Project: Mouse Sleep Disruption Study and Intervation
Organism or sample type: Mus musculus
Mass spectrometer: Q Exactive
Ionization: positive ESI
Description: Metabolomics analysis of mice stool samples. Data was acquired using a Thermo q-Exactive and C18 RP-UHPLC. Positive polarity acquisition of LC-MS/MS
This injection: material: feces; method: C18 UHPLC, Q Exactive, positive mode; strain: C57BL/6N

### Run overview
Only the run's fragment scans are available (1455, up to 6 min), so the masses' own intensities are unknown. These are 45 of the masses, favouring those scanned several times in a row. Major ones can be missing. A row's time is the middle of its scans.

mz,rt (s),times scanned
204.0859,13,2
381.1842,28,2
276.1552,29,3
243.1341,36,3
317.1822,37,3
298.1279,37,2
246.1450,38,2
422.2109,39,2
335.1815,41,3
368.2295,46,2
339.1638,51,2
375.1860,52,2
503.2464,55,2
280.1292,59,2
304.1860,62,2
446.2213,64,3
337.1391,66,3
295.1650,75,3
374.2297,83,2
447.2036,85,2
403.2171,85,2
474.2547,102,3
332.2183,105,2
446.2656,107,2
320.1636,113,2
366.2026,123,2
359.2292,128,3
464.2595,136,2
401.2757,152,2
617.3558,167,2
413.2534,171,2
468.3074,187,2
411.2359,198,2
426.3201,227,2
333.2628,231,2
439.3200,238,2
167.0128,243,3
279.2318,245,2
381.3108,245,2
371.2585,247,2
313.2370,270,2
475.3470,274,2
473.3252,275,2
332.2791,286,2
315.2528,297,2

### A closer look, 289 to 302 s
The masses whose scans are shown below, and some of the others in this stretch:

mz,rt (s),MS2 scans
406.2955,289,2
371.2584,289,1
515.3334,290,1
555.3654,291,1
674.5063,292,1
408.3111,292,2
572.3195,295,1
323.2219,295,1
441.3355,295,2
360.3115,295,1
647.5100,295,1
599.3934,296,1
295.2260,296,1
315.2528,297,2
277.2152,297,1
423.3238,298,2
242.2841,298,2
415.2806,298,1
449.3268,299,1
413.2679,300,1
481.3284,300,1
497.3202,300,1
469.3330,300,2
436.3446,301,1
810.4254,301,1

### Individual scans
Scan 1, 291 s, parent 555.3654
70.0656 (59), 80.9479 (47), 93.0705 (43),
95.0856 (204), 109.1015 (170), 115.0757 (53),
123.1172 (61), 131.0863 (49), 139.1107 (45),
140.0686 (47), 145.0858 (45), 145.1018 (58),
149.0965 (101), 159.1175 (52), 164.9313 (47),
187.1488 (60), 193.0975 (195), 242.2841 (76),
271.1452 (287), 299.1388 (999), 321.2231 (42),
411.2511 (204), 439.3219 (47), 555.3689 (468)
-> Small ions: 159.1175 C12H15+, 149.0965 C10H13O+, 145.1018 C11H13+, 123.1172 C9H15+, 115.0757 C6H11O2+, 109.1015 C8H13+, 95.0856 C7H11+, 70.0656 C4H8N+. Formula candidates: C29H51N2O8+ 0.14.

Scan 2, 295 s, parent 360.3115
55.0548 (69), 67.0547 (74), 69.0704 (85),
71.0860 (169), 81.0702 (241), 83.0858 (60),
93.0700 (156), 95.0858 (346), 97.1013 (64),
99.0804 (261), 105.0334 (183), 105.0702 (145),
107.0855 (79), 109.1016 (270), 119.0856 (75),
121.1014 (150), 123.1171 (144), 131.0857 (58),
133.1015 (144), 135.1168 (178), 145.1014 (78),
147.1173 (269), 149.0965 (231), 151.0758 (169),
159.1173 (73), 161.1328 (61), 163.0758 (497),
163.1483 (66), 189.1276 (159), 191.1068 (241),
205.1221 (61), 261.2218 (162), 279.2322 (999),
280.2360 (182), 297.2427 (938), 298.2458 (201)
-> Likely formula C20H38O4 ([M+NH4]+, ion C20H42NO4+). Likely class: Fatty Acyls.
Peaks:
55.0548 C4H7+
67.0547 C5H7+
69.0704 C5H9+
71.0860 C5H11+
81.0702 C6H9+
83.0858 C6H11+
93.0700 C7H9+
95.0858 C7H11+
97.1013 C7H13+
99.0804 C6H11O+
105.0334 C7H5O+
105.0702 C8H9+
107.0855 C8H11+
109.1016 C8H13+
119.0856 C9H11+
121.1014 C9H13+
123.1171 C9H15+
131.0857 C10H11+
133.1015 C10H13+
135.1168 C10H15+
145.1014 C11H13+
147.1173 C11H15+
149.0965 C10H13O+
151.0758 C9H11O2+
159.1173 C12H15+
161.1328 C12H17+
163.1483 C12H19+
189.1276 C13H17O+
261.2218 C18H29O+
279.2322 C18H31O2+
297.2427 C18H33O3+

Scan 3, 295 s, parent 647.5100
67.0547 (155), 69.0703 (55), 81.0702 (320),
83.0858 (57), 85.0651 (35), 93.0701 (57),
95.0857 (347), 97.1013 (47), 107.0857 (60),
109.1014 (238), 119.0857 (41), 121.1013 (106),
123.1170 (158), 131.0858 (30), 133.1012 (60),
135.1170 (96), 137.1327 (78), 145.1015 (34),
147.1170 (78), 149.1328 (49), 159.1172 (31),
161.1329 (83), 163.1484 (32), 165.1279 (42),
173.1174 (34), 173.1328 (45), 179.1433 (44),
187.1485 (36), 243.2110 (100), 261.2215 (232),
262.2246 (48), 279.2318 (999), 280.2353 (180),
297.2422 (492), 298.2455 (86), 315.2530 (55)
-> Ion formula probably C36H71O9+. This ion alone may not settle the call.
Peaks:
67.0547 C5H7+
69.0703 C5H9+
81.0702 C6H9+
83.0858 C6H11+
93.0701 C7H9+
95.0857 C7H11+
97.1013 C7H13+
107.0857 C8H11+
109.1014 C8H13+
119.0857 C9H11+
121.1013 C9H13+
123.1170 C9H15+
133.1012 C10H13+
135.1170 C10H15+
137.1327 C10H17+
147.1170 C11H15+
149.1328 C11H17+
161.1329 C12H17+
165.1279 C11H17O+
173.1328 C13H17+
179.1433 C12H19O+
243.2110 C18H27+
261.2215 C18H29O+
279.2318 C18H31O2+
297.2422 C18H33O3+
315.2530 C18H35O4+

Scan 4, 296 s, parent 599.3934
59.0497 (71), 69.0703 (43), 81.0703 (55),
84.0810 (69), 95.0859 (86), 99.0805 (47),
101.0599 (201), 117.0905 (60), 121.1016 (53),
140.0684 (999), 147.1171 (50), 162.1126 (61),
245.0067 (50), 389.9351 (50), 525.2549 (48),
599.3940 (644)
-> Ion formula probably C36H55O7+. This scan alone may not settle the call. Some main peaks are unassigned, so the spectrum may be mixed.

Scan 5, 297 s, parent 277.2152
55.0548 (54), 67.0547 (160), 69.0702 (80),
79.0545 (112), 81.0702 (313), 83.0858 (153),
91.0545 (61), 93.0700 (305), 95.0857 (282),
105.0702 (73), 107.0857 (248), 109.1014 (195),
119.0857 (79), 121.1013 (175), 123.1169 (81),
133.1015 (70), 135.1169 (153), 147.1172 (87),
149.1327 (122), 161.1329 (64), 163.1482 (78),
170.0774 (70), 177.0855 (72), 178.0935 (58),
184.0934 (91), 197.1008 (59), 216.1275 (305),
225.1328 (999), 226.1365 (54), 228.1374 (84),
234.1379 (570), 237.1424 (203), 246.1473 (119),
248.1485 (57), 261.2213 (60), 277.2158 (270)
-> The ion is C18H29O2+.
Peaks:
55.0548 C4H7+
67.0547 C5H7+
69.0702 C5H9+
79.0545 C6H7+
81.0702 C6H9+
83.0858 C6H11+
91.0545 C7H7+
93.0700 C7H9+
95.0857 C7H11+
105.0702 C8H9+
107.0857 C8H11+
109.1014 C8H13+
119.0857 C9H11+
121.1013 C9H13+
123.1169 C9H15+
133.1015 C10H13+
135.1169 C10H15+
147.1172 C11H15+
149.1327 C11H17+
161.1329 C12H17+
163.1482 C12H19+
277.2158 C18H29O2+ precursor

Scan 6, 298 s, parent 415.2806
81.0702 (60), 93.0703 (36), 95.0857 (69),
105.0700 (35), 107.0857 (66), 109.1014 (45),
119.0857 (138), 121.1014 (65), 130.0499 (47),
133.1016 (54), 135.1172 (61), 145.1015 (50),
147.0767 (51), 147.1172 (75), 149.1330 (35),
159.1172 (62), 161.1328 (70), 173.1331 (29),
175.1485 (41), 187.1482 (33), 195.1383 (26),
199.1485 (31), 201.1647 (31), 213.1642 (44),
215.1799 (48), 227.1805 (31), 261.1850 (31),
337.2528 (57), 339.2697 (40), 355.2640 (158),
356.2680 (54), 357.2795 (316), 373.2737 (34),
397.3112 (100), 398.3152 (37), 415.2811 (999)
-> [M+Na]+ of C24H40O4; probably ChenoDeoxyCholic acid, CC(CCC(=O)O)C1CCC2C3C(O)CC4CC(O)CCC4(C)C3CCC12C or a near isomer. Likely class: Steroids and steroid derivatives.
Peaks:
81.0702 C6H9+
93.0703 C7H9+
95.0857 C7H11+
105.0700 C8H9+
107.0857 C8H11+
109.1014 C8H13+
119.0857 C9H11+
121.1014 C9H13+
133.1016 C10H13+
135.1172 C10H15+
145.1015 C11H13+
147.1172 C11H15+
149.1330 C11H17+
159.1172 C12H15+
161.1328 C12H17+
173.1331 C13H17+
175.1485 C13H19+
187.1482 C14H19+
195.1383 C12H19O2+
199.1485 C15H19+
201.1647 C15H21+
213.1642 C16H21+
215.1799 C16H23+
227.1805 C17H23+
261.1850 C17H25O2+
337.2528 C24H33O+
339.2697 C24H35O+
355.2640 C24H35O2+
357.2795 C24H37O2+
415.2811 C24H40NaO4+ precursor

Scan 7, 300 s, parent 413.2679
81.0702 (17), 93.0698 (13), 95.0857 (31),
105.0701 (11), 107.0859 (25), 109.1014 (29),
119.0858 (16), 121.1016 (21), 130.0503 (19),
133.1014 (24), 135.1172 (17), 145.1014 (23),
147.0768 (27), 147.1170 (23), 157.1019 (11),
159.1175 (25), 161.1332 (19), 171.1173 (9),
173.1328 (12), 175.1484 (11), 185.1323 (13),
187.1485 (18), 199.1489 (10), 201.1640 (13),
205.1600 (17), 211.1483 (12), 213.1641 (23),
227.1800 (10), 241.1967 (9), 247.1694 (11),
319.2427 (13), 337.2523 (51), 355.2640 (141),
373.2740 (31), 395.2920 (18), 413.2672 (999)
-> Ion formula probably C24H38NaO4+. Likely class: Steroids and steroid derivatives. This ion alone may not settle the call.
Peaks:
81.0702 C6H9+
93.0698 C7H9+
95.0857 C7H11+
105.0701 C8H9+
107.0859 C8H11+
109.1014 C8H13+
119.0858 C9H11+
121.1016 C9H13+
133.1014 C10H13+
135.1172 C10H15+
145.1014 C11H13+
147.1170 C11H15+
157.1019 C12H13+
159.1175 C12H15+
161.1332 C12H17+
171.1173 C13H15+
173.1328 C13H17+
175.1484 C13H19+
185.1323 C14H17+
187.1485 C14H19+
199.1489 C15H19+
201.1640 C15H21+
205.1600 C14H21O+
211.1483 C16H19+
213.1641 C16H21+
227.1800 C17H23+
241.1967 C18H25+
247.1694 C16H23O2+
319.2427 C24H31+
355.2640 C24H35O2+
413.2672 C24H38NaO4+ precursor

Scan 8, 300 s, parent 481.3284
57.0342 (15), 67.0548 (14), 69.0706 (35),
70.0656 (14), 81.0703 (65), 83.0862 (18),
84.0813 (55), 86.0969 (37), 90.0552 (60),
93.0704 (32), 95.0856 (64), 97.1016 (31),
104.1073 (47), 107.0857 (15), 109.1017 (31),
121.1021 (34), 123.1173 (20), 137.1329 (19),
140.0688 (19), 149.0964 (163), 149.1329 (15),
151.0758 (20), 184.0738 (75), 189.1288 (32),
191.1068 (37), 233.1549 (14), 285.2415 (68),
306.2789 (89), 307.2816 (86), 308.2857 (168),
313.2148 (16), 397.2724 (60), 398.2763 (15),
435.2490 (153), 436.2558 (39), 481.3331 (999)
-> Small ions: 149.1329 C11H17+, 137.1329 C10H17+, 123.1173 C9H15+, 121.1021 C9H13+, 109.1017 C8H13+, 107.0857 C8H11+, 104.1073 C5H14NO+, 97.1016 C7H13+, 95.0856 C7H11+, 93.0704 C7H9+, 90.0552 C3H8NO2+, 86.0969 C5H12N+, 84.0813 C5H10N+, 83.0862 C6H11+, 81.0703 C6H9+, 70.0656 C4H8N+, 69.0706 C5H9+, 67.0548 C5H7+, 57.0342 C3H5O+. Commonly read as 104.1073 (choline), 84.0813 (lysine or pipecolate immonium), though other structures fit.

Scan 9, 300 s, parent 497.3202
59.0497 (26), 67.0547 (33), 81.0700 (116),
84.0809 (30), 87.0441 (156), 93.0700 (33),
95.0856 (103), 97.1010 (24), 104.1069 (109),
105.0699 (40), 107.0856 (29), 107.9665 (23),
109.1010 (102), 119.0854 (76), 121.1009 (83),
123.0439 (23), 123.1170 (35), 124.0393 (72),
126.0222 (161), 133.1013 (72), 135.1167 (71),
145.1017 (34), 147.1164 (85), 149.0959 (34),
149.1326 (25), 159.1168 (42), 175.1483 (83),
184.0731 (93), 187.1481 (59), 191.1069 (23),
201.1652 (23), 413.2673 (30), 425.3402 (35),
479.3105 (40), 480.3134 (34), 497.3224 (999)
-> Losses from the precursor: H2O to 479.3105. Small ions: 159.1168 C12H15+, 149.1326 C11H17+, 147.1164 C11H15+, 145.1017 C11H13+, 135.1167 C10H15+, 133.1013 C10H13+, 123.1170 C9H15+, 121.1009 C9H13+, 119.0854 C9H11+, 109.1010 C8H13+, 107.0856 C8H11+, 105.0699 C8H9+, 104.1069 C5H14NO+, 97.1010 C7H13+, 95.0856 C7H11+, 93.0700 C7H9+, 87.0441 C4H7O2+, 84.0809 C5H10N+, 81.0700 C6H9+, 67.0547 C5H7+, 59.0497 C3H7O+. Commonly read as 104.1069 (choline), 84.0809 (lysine or pipecolate immonium), though other structures fit.

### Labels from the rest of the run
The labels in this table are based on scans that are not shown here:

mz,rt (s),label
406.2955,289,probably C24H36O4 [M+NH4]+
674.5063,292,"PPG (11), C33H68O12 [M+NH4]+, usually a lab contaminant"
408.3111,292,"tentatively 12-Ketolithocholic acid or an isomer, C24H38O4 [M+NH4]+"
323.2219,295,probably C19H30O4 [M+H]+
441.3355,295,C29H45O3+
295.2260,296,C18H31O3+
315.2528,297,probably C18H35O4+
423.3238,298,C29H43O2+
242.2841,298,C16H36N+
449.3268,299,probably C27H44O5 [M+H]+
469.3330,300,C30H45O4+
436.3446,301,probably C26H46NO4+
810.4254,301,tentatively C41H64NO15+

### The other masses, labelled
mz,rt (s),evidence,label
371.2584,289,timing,probably [M+H-H2O]+ of the molecule that gives 406.2955 (C24H36O4)
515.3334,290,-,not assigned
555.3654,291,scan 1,not assigned
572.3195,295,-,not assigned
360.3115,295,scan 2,probably C20H38O4 [M+NH4]+
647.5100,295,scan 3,tentatively C36H71O9+
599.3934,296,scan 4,tentatively C36H55O7+ (the spectrum may be mixed)
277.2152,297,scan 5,C18H29O2+
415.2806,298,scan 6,"likely ChenoDeoxyCholic acid or an isomer, C24H40O4 [M+Na]+"
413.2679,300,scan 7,tentatively C24H38NaO4+
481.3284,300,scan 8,not assigned
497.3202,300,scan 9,not assigned

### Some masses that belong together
- At 289 s, 2 masses probably come from one molecule, C24H36O4: 406.2955 [M+NH4]+ and 371.2584 [M+H-H2O]+.